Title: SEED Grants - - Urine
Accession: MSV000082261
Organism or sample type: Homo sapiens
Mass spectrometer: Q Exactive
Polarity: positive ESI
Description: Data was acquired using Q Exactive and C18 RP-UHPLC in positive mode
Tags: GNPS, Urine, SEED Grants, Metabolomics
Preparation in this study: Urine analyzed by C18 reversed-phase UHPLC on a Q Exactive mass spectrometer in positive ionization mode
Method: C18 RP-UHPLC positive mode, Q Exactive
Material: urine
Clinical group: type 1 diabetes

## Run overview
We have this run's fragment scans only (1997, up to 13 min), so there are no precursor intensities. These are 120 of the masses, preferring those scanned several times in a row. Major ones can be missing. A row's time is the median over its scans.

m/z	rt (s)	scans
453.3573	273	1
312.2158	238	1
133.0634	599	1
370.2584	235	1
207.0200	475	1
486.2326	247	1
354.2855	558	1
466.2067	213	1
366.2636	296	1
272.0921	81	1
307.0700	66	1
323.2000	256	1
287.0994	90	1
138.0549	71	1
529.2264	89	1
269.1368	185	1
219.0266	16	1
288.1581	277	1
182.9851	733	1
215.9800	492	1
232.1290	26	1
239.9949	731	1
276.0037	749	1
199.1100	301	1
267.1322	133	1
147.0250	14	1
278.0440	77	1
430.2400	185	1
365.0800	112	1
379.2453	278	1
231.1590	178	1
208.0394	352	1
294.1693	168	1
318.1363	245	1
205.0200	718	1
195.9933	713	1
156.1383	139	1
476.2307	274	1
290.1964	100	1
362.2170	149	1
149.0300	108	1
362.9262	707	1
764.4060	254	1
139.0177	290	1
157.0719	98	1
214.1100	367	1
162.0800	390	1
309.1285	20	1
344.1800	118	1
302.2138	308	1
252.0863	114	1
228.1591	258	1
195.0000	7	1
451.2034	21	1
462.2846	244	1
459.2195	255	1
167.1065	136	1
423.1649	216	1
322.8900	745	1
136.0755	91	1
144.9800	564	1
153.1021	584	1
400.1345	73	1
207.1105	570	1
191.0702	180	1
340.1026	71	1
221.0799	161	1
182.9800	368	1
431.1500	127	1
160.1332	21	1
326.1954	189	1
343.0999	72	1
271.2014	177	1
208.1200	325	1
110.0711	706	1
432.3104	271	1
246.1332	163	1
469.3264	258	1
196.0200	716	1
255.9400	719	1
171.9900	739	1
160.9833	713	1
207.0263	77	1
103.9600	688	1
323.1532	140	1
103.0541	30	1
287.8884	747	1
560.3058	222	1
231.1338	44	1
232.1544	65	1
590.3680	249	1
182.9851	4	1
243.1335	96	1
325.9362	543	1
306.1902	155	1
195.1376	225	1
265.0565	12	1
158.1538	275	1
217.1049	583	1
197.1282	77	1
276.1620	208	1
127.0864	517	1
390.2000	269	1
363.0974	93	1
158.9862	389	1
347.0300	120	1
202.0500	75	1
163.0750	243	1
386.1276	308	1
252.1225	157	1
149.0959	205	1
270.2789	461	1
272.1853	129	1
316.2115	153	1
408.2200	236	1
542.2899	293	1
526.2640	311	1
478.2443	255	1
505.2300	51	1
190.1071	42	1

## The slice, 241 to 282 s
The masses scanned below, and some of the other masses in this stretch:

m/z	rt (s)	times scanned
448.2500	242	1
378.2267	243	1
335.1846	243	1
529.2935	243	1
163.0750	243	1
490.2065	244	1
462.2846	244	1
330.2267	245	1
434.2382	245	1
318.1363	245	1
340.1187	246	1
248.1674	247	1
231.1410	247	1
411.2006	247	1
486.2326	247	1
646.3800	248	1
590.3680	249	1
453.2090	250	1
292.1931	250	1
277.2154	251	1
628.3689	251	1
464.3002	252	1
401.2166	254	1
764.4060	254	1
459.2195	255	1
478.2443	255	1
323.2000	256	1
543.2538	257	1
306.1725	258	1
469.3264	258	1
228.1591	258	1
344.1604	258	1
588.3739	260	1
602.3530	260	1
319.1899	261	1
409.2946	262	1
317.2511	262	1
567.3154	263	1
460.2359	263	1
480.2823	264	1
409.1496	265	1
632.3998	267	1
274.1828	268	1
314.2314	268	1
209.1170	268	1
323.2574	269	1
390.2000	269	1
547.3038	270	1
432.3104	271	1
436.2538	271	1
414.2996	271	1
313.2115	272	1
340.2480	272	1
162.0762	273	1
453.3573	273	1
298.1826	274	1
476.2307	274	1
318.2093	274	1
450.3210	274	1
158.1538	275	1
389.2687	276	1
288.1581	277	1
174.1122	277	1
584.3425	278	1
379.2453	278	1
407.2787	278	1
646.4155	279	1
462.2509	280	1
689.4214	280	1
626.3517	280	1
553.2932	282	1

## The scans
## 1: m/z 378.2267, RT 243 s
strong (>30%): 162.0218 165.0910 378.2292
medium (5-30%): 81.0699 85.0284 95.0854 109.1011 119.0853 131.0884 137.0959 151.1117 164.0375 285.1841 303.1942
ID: Ion C21H32NO5+, likely [M+H]+ of C21H31NO5; structure open. This scan alone may not settle the call. (p = 0.77).
Possible structures for C21H31NO5 [M+H]+ (probability): 0.11 Cc1c(C)c2c(c(C)c1O)CCC(C)(CCCC(C)C(=O)NCC(=O)O)O2 (in silico) | 0.89 other
Peaks: 81.0699 C6H9+ | 85.0284 C4H5O2+ | 95.0854 C7H11+ | 109.1011 C8H13+ | 119.0853 C9H11+ | 137.0959 C9H13O+ | 151.1117 C10H15O+ | 165.0910 C10H13O2+ | 285.1841 C19H25O2+ (C2H7NO3 lost) | 303.1942 C19H27O3+ (C2H5NO2 lost) | 378.2292 precursor

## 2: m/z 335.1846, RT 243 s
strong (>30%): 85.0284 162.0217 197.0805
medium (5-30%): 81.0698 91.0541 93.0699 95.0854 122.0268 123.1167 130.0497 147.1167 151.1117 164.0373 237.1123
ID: Ion C19H27O5+, likely [M+H]+ of C19H26O5; structure open. (p = 0.81).
Possible structures for C19H26O5 [M+H]+ (probability): 0.15 COc1c(O)c(C)c(CC=C(C)CCC=C(C)C=O)c(O)c1OC (in silico) | 0.85 other
Peaks: 81.0698 C6H9+ | 85.0284 C4H5O2+ | 91.0541 C7H7+ | 93.0699 C7H9+ | 95.0854 C7H11+ | 123.1167 C9H15+ | 147.1167 C11H15+ | 151.1117 C10H15O+ | 197.0805 C10H13O4+ | 237.1123 C13H17O4+ (C6H10O lost)

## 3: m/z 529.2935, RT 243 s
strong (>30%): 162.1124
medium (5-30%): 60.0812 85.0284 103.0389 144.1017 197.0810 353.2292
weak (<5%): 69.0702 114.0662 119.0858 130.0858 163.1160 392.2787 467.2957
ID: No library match. Ranked ion formulas (unconfirmed): C26H45N2O7S+, score 0.48. Low-mass fragments fit 162.1124 C7H16NO3+, 144.1017 C7H14NO2+, 103.0389 C4H7O3+, 85.0284 C4H5O2+, 60.0812 C3H10N+. Often a marker: 85.0284 (the acylcarnitine marker); isomers are possible.

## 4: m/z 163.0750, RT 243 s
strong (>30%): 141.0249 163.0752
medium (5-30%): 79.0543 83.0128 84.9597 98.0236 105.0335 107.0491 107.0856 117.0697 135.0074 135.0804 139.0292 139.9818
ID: Composition C10H11O2+; not identified further.

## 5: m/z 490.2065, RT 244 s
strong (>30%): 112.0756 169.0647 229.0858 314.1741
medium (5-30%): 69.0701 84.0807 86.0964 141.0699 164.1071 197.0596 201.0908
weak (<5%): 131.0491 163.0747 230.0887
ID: Ion C25H32NO9+, likely [M+H]+ of C25H31NO9; structure open. (p = 0.89). Likely class: Organooxygen compounds.
Possible structures for C25H31NO9 [M+H]+ (probability): 0.15 COc1cc(C=CC=CC=CC(=O)N2CCCCC2)ccc1OC1OC(C(=O)O)C(O)C(O)C1O (in silico) | 0.85 other
Peaks: 69.0701 C5H9+ | 84.0807 C5H10N+ | 86.0964 C5H12N+ | 112.0756 C6H10NO+ | 141.0699 C11H9+ | 164.1071 C10H14NO+ | 169.0647 C12H9O+ | 197.0596 C13H9O2+ | 201.0908 C13H13O2+ | 229.0858 C14H13O3+ | 314.1741 C19H24NO3+

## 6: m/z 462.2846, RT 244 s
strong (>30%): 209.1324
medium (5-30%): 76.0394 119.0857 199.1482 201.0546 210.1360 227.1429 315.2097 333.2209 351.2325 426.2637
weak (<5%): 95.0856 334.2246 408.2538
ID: Ion C26H40NO6+, likely [M+H]+ of C26H39NO6; structure open. (p = 0.80). Likely class: Steroids and steroid derivatives.
Possible structures for C26H39NO6 [M+H]+ (probability): 0.10 CC(CCC(=O)NCC(=O)O)C1CCC2C3C(O)CC4=CC(=O)CCC4(C)C3CC(O)C12C (in silico) | 0.90 other
Peaks: 76.0394 C2H6NO2+ | 95.0856 C7H11+ | 119.0857 C9H11+ | 199.1482 C15H19+ | 201.0546 C12H9O3+ | 209.1324 C16H17+ | 227.1429 C16H19O+ | 315.2097 C24H27+ | 333.2209 C24H29O+ | 351.2325 C24H31O2+ | 408.2538 C26H34NO3+ (3 H2O lost) | 426.2637 C26H36NO4+ (2 H2O lost)

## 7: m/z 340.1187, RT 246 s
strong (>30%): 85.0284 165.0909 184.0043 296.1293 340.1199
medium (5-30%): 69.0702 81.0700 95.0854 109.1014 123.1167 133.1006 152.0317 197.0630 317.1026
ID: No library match. No formula scored well. Losses from the precursor: CO2 to 296.1293. Low-mass fragments fit 133.1006 C10H13+, 123.1167 C9H15+, 109.1014 C8H13+, 95.0854 C7H11+, 85.0284 C4H5O2+, 81.0700 C6H9+, 69.0702 C5H9+.

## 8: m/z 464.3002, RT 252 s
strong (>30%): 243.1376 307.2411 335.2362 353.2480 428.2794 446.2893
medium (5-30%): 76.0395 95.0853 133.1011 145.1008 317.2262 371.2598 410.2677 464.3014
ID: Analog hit: a known compound | CC(CCC(=O)OCCN)C1CCC2C3C(O)CC4CC(O)CCC4(C)C3CC(=O)C12C | [M+H]+ | delta +13.9793 | +O -H2. Likely C26H41NO6, observed as [M+H]+. Suggests CH2 oxidized to a carbonyl. The scaffold is a hypothesis.
Peaks: 76.0395 C2H6NO2+ | 95.0853 C7H11+ | 133.1011 C10H13+ | 243.1376 C16H19O2+ | 307.2411 C23H31+ | 317.2262 C24H29+ | 335.2362 C24H31O+ | 353.2480 C24H33O2+ | 410.2677 C26H36NO3+ (3 H2O lost) | 428.2794 C26H38NO4+ (2 H2O lost) | 446.2893 C26H40NO5+ (H2O lost) | 464.3014 precursor

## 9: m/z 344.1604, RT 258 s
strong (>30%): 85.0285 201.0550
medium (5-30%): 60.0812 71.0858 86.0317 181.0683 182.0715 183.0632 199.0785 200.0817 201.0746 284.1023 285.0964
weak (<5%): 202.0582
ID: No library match. Ranked ion formulas (unconfirmed): C18H22N3O4+, score 0.65. The first would be C18H21N3O4 as [M+H]+. If C18H22N3O4+: assigned ions: 284.1023 C15H14N3O3+, 201.0550 C12H9O3+, 200.0817 C11H10N3O+, 182.0715 C11H8N3+, 85.0285 C4H5O2+, 71.0858 C5H11+, 60.0812 C3H10N+.

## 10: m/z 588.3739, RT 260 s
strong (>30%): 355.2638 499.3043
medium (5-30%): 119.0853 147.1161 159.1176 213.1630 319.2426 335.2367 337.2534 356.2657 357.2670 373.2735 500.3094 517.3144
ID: [M+NH4]+ of C30H50O10; best candidate, uncertain: CC(CCC(=O)OCC(=O)C(O)C(O)C(O)CO)C1CCC2C3C(O)CC4CC(O)CCC4(C)C3CC(O)C12C. (p = 0.52). Likely class: Steroids and steroid derivatives.
Possible structures for C30H50O10 [M+NH4]+ (probability): 0.52 CC(CCC(=O)OCC(=O)C(O)C(O)C(O)CO)C1CCC2C3C(O)CC4CC(O)CCC4(C)C3CC(O)C12C | 0.04 beta-galactosyl-cholate, CC(CCC(=O)OC1OC(CO)C(O)C(O)C1O)C1CCC2C3C(O)CC4CC(O)CCC4(C)C3CC(O)C12C | 0.44 other
Peaks: 119.0853 C9H11+ | 147.1161 C11H15+ | 159.1176 C12H15+ | 213.1630 C16H21+ | 319.2426 C24H31+ | 499.3043 C30H43O6+ | 517.3144 C30H45O7+

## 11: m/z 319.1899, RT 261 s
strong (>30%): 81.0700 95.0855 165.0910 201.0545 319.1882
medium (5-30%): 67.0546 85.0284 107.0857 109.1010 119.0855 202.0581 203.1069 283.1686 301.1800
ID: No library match. Ranked ion formulas (unconfirmed): C19H27O4+, score 0.88. If C19H27O4+: assigned ions: 301.1800 C19H25O3+, 283.1686 C19H23O2+, 203.1069 C13H15O2+, 165.0910 C10H13O2+, 119.0855 C9H11+, 109.1010 C8H13+, 107.0857 C8H11+, 95.0855 C7H11+, 85.0284 C4H5O2+, 81.0700 C6H9+, 67.0546 C5H7+. Losses from the precursor: H2O to 301.1800, 2 H2O to 283.1686.

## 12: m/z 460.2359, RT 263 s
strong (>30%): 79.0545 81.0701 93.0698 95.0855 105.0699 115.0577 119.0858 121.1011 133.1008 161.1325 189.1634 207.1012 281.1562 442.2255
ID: Tentative composition C22H38NO7S+. (p = 0.83).
Peaks: 79.0545 C6H7+ | 81.0701 C6H9+ | 93.0698 C7H9+ | 95.0855 C7H11+ | 105.0699 C8H9+ | 115.0577 C6H11S+ | 119.0858 C9H11+ | 121.1011 C9H13+ | 133.1008 C10H13+ | 161.1325 C12H17+ | 189.1634 C14H21+ | 207.1012 C12H15O3+ | 281.1562 C16H25O2S+ | 442.2255 C22H36NO6S+ (H2O lost)

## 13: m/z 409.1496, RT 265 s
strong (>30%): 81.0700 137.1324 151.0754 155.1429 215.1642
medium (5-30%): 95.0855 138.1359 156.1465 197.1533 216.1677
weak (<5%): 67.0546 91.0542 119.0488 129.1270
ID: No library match. Ranked ion formulas (unconfirmed): C20H25O9+, score 0.62. The first would be C20H24O9 as [M+H]+. If C20H25O9+: assigned ions: 197.1533 C12H21O2+, 155.1429 C10H19O+, 151.0754 C9H11O2+, 137.1324 C10H17+, 129.1270 C8H17O+, 119.0488 C8H7O+, 95.0855 C7H11+, 91.0542 C7H7+, 81.0700 C6H9+, 67.0546 C5H7+.

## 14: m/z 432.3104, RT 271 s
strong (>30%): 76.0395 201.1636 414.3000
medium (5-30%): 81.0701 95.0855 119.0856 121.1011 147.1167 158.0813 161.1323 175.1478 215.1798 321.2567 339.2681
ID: Level 2: Glycoursodeoxycholic acid | C26H43NO5 | [M+H-H2O]+ | C(=O)(CCC(C)C1CCC2C3C(O)CC4CC(O)CCC4(C)C3CCC12C)NCC(=O)O. Compound class: Lipids and lipid-like molecules / Steroids and steroid derivatives.
Peaks: 76.0395 C2H6NO2+ | 81.0701 C6H9+ | 95.0855 C7H11+ | 119.0856 C9H11+ | 121.1011 C9H13+ | 147.1167 C11H15+ | 158.0813 C7H12NO3+ | 161.1323 C12H17+ | 175.1478 C13H19+ | 201.1636 C15H21+ | 215.1798 C16H23+ | 321.2567 C24H33+ | 339.2681 C24H35O+ (C2H7NO3 lost) | 414.3000 C26H40NO3+ (H2O lost)

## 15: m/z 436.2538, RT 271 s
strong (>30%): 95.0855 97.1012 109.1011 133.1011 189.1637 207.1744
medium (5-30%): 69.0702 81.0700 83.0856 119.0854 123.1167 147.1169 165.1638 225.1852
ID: Ion C20H38NO9+, likely [M+NH4]+ of C20H34O9; structure open. (p = 0.95).
Peaks: 69.0702 C5H9+ | 81.0700 C6H9+ | 83.0856 C6H11+ | 95.0855 C7H11+ | 97.1012 C7H13+ | 109.1011 C8H13+ | 119.0854 C9H11+ | 123.1167 C9H15+ | 133.1011 C10H13+ | 147.1169 C11H15+ | 165.1638 C12H21+ | 189.1637 C14H21+ | 207.1744 C14H23O+ | 225.1852 C14H25O2+

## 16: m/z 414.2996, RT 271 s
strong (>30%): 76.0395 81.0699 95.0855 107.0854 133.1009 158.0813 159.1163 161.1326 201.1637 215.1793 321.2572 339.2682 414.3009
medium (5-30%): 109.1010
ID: Comes out with scan 14, and together they fit one molecule, C26H43NO5, as [M+H-H2O]+ there and [M+H-2H2O]+ here. So this ion is probably C26H40NO3+.
Peaks: 76.0395 C2H6NO2+ | 81.0699 C6H9+ | 95.0855 C7H11+ | 107.0854 C8H11+ | 109.1010 C8H13+ | 133.1009 C10H13+ | 158.0813 C7H12NO3+ | 159.1163 C12H15+ | 161.1326 C12H17+ | 201.1637 C15H21+ | 215.1793 C16H23+ | 321.2572 C24H33+ (C2H7NO3 lost) | 339.2682 C24H35O+ (C2H5NO2 lost) | 414.3009 precursor

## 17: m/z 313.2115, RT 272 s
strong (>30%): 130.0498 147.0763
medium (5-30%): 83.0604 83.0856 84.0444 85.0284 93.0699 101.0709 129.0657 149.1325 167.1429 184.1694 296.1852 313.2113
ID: Composition C16H29N2O4+; not identified further. (p = 1.00). Likely class: Carboxylic acids and derivatives.
Peaks: 83.0604 C4H7N2+ | 83.0856 C6H11+ | 84.0444 C4H6NO+ | 85.0284 C4H5O2+ | 93.0699 C7H9+ | 101.0709 C4H9N2O+ | 129.0657 C5H9N2O2+ | 130.0498 C5H8NO3+ | 147.0763 C5H11N2O3+ | 149.1325 C11H17+ | 167.1429 C11H19O+ | 184.1694 C11H22NO+ | 296.1852 C16H26NO4+ (NH3 lost) | 313.2113 precursor

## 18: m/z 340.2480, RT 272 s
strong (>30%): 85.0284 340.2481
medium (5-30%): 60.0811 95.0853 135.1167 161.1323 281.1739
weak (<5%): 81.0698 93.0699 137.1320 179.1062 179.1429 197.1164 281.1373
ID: Lipid: CAR 12:2 (C19H33NO4, [M+H]+).
Peaks: 60.0811 C3H10N+ | 81.0698 C6H9+ | 85.0284 C4H5O2+ | 95.0853 C7H11+ | 135.1167 C10H15+ | 161.1323 C12H17+ | 179.1062 C11H15O2+ | 179.1429 C12H19O+ | 197.1164 C11H17O3+ | 281.1739 C16H25O4+ (C3H9N lost) | 340.2481 precursor

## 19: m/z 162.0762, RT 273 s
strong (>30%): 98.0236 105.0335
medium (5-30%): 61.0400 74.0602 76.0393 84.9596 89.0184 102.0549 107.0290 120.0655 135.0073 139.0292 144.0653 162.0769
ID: Ion C6H12NO4+, likely [M+H]+ of C6H11NO4; structure open. (p = 0.95).
Possible structures for C6H11NO4 [M+H]+ (probability): 0.06 N-acetyl-threonine, CC(=O)NC(C(=O)O)C(C)O | 0.04 3-hydroxybutyroyl glycine, CC(O)CC(=O)NCC(=O)O | 0.90 other
Peaks: 74.0602 C3H8NO+ (C3H4O3 lost) | 76.0393 C2H6NO2+ (C4H6O2 lost) | 98.0236 C4H4NO2+ | 102.0549 C4H8NO2+ (C2H4O2 lost) | 120.0655 C4H10NO3+ (C2H2O lost) | 144.0653 C6H10NO3+ (H2O lost) | 162.0769 precursor

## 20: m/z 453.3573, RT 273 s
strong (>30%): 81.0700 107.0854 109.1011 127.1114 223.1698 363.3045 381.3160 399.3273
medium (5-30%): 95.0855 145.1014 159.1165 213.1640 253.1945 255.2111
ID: Ion C27H49O5+, likely [M+H]+ of C27H48O5; structure open. (p = 0.99). Likely class: Steroids and steroid derivatives.
Possible structures for C27H48O5 [M+H]+ (probability): 0.16 5b-Cholestane-3a,7a,12a,24,25-pentol, CC(CCC(O)C(C)(C)O)C1CCC2C3C(O)CC4CC(O)CCC4(C)C3CC(O)C12C | 0.06 5b-Cholestane-3a,7a,12a,23R,25-pentol, CC(CC(O)CC(C)(C)O)C1CCC2C3C(O)CC4CC(O)CCC4(C)C3CC(O)C12C | 0.04 5alpha-cholestan-3beta,6alpha,8beta,15alpha,24S-triol, CC(C)C(O)CCC(C)C1CC(O)C2C1(C)CCC1C3(C)CCC(O)CC3C(O)CC12O | 0.04 5beta-Bufol, CC(CCCC(C)(O)CO)C1CCC2C3C(O)CC4CC(O)CCC4(C)C3CC(O)C12C | 0.03 CC(CCCC(C)(O)CO)C1CCC2C3C(O)C(O)C4CC(O)CCC4(C)C3CCC12C | 0.67 other
Peaks: 81.0700 C6H9+ | 95.0855 C7H11+ | 107.0854 C8H11+ | 109.1011 C8H13+ | 127.1114 C8H15O+ | 145.1014 C11H13+ | 159.1165 C12H15+ | 213.1640 C16H21+ | 223.1698 C14H23O2+ | 363.3045 C27H39+ | 381.3160 C27H41O+ | 399.3273 C27H43O2+ (3 H2O lost)

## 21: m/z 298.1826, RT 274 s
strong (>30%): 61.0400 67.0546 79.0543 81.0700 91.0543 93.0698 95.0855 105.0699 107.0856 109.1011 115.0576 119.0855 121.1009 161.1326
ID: Formula only (level 4): ion C16H28NO2S+; adduct uncertain.
Peaks: 67.0546 C5H7+ | 79.0543 C6H7+ | 81.0700 C6H9+ | 91.0543 C7H7+ | 93.0698 C7H9+ | 95.0855 C7H11+ | 105.0699 C8H9+ | 107.0856 C8H11+ | 109.1011 C8H13+ | 115.0576 C6H11S+ | 119.0855 C9H11+ | 121.1009 C9H13+ | 161.1326 C12H17+

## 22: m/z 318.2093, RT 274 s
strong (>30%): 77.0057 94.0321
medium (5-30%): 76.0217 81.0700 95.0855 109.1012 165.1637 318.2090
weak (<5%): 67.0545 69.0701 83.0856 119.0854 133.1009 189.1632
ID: Composition C16H32NO3S+; not identified further. (p = 0.96).
Peaks: 67.0545 C5H7+ | 69.0701 C5H9+ | 76.0217 C2H6NS+ | 77.0057 C2H5OS+ | 81.0700 C6H9+ | 94.0321 C2H8NOS+ | 95.0855 C7H11+ | 109.1012 C8H13+ | 165.1637 C12H21+ | 189.1632 C14H21+ | 318.2090 precursor

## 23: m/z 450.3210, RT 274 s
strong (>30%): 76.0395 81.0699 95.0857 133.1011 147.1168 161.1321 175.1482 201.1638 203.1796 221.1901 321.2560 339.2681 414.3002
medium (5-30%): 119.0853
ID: Appears at about the same time as scan 14, and the two masses fit one molecule, C26H43NO5, as [M+H-H2O]+ there and [M+H]+ here. Formula C26H43NO5, ion [M+H]+. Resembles Glycoursodeoxycholic acid (CC(CCC(=O)NCC(=O)O)C1CCC2C3C(O)CC4CC(O)CCC4(C)C3CCC12C) but not peak for peak; possibly an isomer. The isomer glycodeoxycholic acid (CC(CCC(=O)NCC(=O)O)C1CCC2C3CCC4CC(O)CCC4(C)C3CC(O)C12C) fits about as well. Class: Steroids and steroid derivatives.
Peaks: 76.0395 C2H6NO2+ | 81.0699 C6H9+ | 95.0857 C7H11+ | 119.0853 C9H11+ | 133.1011 C10H13+ | 147.1168 C11H15+ | 161.1321 C12H17+ | 175.1482 C13H19+ | 201.1638 C15H21+ | 203.1796 C15H23+ | 339.2681 C24H35O+ | 414.3002 C26H40NO3+ (2 H2O lost)

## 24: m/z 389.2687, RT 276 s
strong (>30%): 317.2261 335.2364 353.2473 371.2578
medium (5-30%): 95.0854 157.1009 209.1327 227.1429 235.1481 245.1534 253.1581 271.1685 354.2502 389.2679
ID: Composition C24H37O4+; not identified further. (p = 1.00). Likely class: Steroids and steroid derivatives.
Peaks: 95.0854 C7H11+ | 157.1009 C12H13+ | 209.1327 C16H17+ | 227.1429 C16H19O+ | 245.1534 C16H21O2+ | 271.1685 C18H23O2+ | 317.2261 C24H29+ | 335.2364 C24H31O+ (3 H2O lost) | 353.2473 C24H33O2+ (2 H2O lost) | 371.2578 C24H35O3+ (H2O lost) | 389.2679 precursor

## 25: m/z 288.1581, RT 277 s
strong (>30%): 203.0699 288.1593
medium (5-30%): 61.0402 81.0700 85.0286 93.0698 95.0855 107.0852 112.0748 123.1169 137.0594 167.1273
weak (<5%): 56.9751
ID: Composition C17H22NO3+; not identified further. (p = 0.99). Likely class: Phenols.
Peaks: 81.0700 C6H9+ | 85.0286 C4H5O2+ | 93.0698 C7H9+ | 95.0855 C7H11+ | 107.0852 C8H11+ | 112.0748 C6H10NO+ | 123.1169 C9H15+ | 137.0594 C8H9O2+ | 203.0699 C12H11O3+ (C5H11N lost) | 288.1593 precursor

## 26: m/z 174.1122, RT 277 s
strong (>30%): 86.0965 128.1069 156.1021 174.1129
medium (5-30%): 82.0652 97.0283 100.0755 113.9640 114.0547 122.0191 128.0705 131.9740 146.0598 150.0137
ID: Ion C8H16NO3+, likely [M+H]+ of C8H15NO3; structure open. (p = 0.95).
Possible structures for C8H15NO3 [M+H]+ (probability): 0.18 N-acetyl-l-leucine, CC(=O)NC(CC(C)C)C(=O)O | 0.04 N-Acetyl-allo-isoleucine, CCC(C)C(NC(C)=O)C(=O)O | 0.04 N-acetyl-d-norleucine, CCCCC(NC(C)=O)C(=O)O | 0.74 other
Peaks: 82.0652 C5H8N+ (C3H8O3 lost) | 86.0965 C5H12N+ (C3H4O3 lost) | 97.0283 C5H5O2+ | 100.0755 C5H10NO+ (C3H6O2 lost) | 114.0547 C5H8NO2+ (C3H8O lost) | 128.0705 C6H10NO2+ (C2H6O lost) | 128.1069 C7H14NO+ (CH2O2 lost) | 156.1021 C8H14NO2+ (H2O lost) | 174.1129 precursor

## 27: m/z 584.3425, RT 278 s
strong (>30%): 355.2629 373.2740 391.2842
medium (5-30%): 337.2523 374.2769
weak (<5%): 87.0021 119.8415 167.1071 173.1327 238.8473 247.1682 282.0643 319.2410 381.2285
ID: Ion C30H50NO10+, likely [M+NH4]+ of C30H46O10; structure open. (p = 0.97). Likely class: Steroids and steroid derivatives.
Peaks: 247.1682 C16H23O2+ | 319.2410 C24H31+ | 355.2629 C24H35O2+ | 373.2740 C24H37O3+ | 381.2285 C21H33O6+ | 391.2842 C24H39O4+

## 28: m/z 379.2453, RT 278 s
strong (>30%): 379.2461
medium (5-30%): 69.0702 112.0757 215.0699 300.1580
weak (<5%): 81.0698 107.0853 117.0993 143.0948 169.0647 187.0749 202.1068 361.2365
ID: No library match. No formula scored well. Low-mass fragments fit 112.0757 C6H10NO+, 107.0853 C8H11+, 81.0698 C6H9+, 69.0702 C5H9+.

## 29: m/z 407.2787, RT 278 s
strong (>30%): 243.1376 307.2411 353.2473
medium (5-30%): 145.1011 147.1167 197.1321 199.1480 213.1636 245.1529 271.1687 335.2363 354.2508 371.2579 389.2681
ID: C24H38O5, seen as [M+H]+. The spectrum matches 3-alpha-7-beta-12-keto, C1(C(C)CCC(=O)O)CCC2C3C(O)CC4CC(O)CCC4(C)C3CC(=O)C12C (MSI level 2). Belongs to Steroids and steroid derivatives.
Peaks: 145.1011 C11H13+ | 147.1167 C11H15+ | 197.1321 C15H17+ | 199.1480 C15H19+ | 213.1636 C16H21+ | 245.1529 C16H21O2+ | 307.2411 C23H31+ | 335.2363 C24H31O+ | 353.2473 C24H33O2+ (3 H2O lost) | 371.2579 C24H35O3+ (2 H2O lost) | 389.2681 C24H37O4+ (H2O lost)

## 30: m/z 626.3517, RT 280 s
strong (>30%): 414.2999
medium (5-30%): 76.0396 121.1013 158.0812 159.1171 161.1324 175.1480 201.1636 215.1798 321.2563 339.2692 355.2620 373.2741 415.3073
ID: Ion C32H52NO11+, likely [M+H]+ of C32H51NO11; structure open. (p = 0.93). Likely class: Steroids and steroid derivatives.
Possible structures for C32H51NO11 [M+H]+ (probability): 0.17 Glycochenodeoxycholic acid 3-glucuronide, CC(CCC(=O)NCC(=O)O)C1CCC2C3C(O)CC4CC(OC5OC(C(=O)O)C(O)C(O)C5O)CCC4(C)C3CCC12C | 0.12 CC(CCC(=O)NCC(=O)O)C1CCC2C3CCC4CC(OC5OC(C(=O)O)C(O)C(O)C5O)CCC4(C)C3CC(O)C12C (in silico) | 0.71 other
Peaks: 76.0396 C2H6NO2+ | 121.1013 C9H13+ | 158.0812 C7H12NO3+ | 159.1171 C12H15+ | 161.1324 C12H17+ | 175.1480 C13H19+ | 201.1636 C15H21+ | 215.1798 C16H23+ | 321.2563 C24H33+ | 339.2692 C24H35O+ | 355.2620 C24H35O2+ | 373.2741 C24H37O3+ | 414.2999 C26H40NO3+ | 415.3073 C26H41NO3+•

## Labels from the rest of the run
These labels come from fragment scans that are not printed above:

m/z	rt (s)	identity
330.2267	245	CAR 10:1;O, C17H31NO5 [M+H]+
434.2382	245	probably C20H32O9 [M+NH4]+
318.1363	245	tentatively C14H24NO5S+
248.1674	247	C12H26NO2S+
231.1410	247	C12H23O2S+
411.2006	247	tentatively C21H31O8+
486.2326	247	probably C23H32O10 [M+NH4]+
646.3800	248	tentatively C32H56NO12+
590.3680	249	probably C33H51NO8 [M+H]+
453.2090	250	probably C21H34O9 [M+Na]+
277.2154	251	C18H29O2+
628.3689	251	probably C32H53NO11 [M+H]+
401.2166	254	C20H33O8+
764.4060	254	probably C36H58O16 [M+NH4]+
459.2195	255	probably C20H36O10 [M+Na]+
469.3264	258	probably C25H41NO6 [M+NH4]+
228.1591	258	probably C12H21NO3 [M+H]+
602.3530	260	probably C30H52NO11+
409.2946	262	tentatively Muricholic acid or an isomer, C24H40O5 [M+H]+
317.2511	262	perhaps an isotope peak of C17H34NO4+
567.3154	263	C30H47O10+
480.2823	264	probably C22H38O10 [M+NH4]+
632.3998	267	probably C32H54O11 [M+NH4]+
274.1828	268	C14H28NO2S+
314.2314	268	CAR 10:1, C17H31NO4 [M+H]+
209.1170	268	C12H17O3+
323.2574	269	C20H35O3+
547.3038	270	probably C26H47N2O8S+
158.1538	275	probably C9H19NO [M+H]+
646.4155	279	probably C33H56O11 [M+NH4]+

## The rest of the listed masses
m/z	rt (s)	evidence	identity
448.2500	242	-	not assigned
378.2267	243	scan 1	probably C21H31NO5 [M+H]+
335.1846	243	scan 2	probably C19H26O5 [M+H]+
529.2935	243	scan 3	not assigned
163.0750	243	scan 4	probably C10H11O2+
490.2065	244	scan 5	probably C25H31NO9 [M+H]+
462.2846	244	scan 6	probably C26H39NO6 [M+H]+
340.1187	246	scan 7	not assigned
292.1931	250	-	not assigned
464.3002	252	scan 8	probably C26H41NO6 [M+H]+
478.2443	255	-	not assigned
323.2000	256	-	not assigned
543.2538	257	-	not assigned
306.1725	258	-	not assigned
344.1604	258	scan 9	not assigned
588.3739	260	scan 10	tentatively CC(CCC(=O)OCC(=O)C(O)C(O)C(O)CO)C1CCC2C3C(O)CC4CC(O)CCC4(C)C3CC(O)C12C, C30H50O10 [M+NH4]+
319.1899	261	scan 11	not assigned
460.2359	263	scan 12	tentatively C22H38NO7S+
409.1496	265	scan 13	not assigned
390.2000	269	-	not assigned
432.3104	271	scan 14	putatively Glycoursodeoxycholic acid, C26H43NO5 [M+H-H2O]+
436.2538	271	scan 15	probably C20H34O9 [M+NH4]+
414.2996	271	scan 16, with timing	probably [M+H-2H2O]+ of the molecule that gives 432.3104 (putatively Glycoursodeoxycholic acid)
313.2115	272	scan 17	C16H29N2O4+
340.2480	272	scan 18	CAR 12:2, C19H33NO4 [M+H]+
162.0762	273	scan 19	probably C6H11NO4 [M+H]+
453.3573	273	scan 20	probably C27H48O5 [M+H]+
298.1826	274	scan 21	C16H28NO2S+
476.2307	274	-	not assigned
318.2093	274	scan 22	C16H32NO3S+
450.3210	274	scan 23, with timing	probably [M+H]+ of the molecule that gives 432.3104 (putatively Glycoursodeoxycholic acid)
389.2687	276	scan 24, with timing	probably [M+H-H2O]+ of the molecule that gives 407.2787 (putatively 3-alpha-7-beta-12-keto)
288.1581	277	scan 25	C17H22NO3+
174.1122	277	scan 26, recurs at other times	probably C8H15NO3 [M+H]+ (perhaps background, or a peak's tail)
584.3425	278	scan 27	probably C30H46O10 [M+NH4]+
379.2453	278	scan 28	not assigned
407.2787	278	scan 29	putatively 3-alpha-7-beta-12-keto, C24H38O5 [M+H]+
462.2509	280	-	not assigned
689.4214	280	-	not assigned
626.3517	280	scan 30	probably C32H51NO11 [M+H]+
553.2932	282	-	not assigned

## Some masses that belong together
- At 271 s, 3 masses probably come from one molecule, putatively Glycoursodeoxycholic acid (C26H43NO5): 432.3104 [M+H-H2O]+, 450.3210 [M+H]+ and 414.2996 [M+H-2H2O]+.
- At 278 s, 2 masses probably come from one molecule, putatively 3-alpha-7-beta-12-keto (C24H38O5): 407.2787 [M+H]+ and 389.2687 [M+H-H2O]+.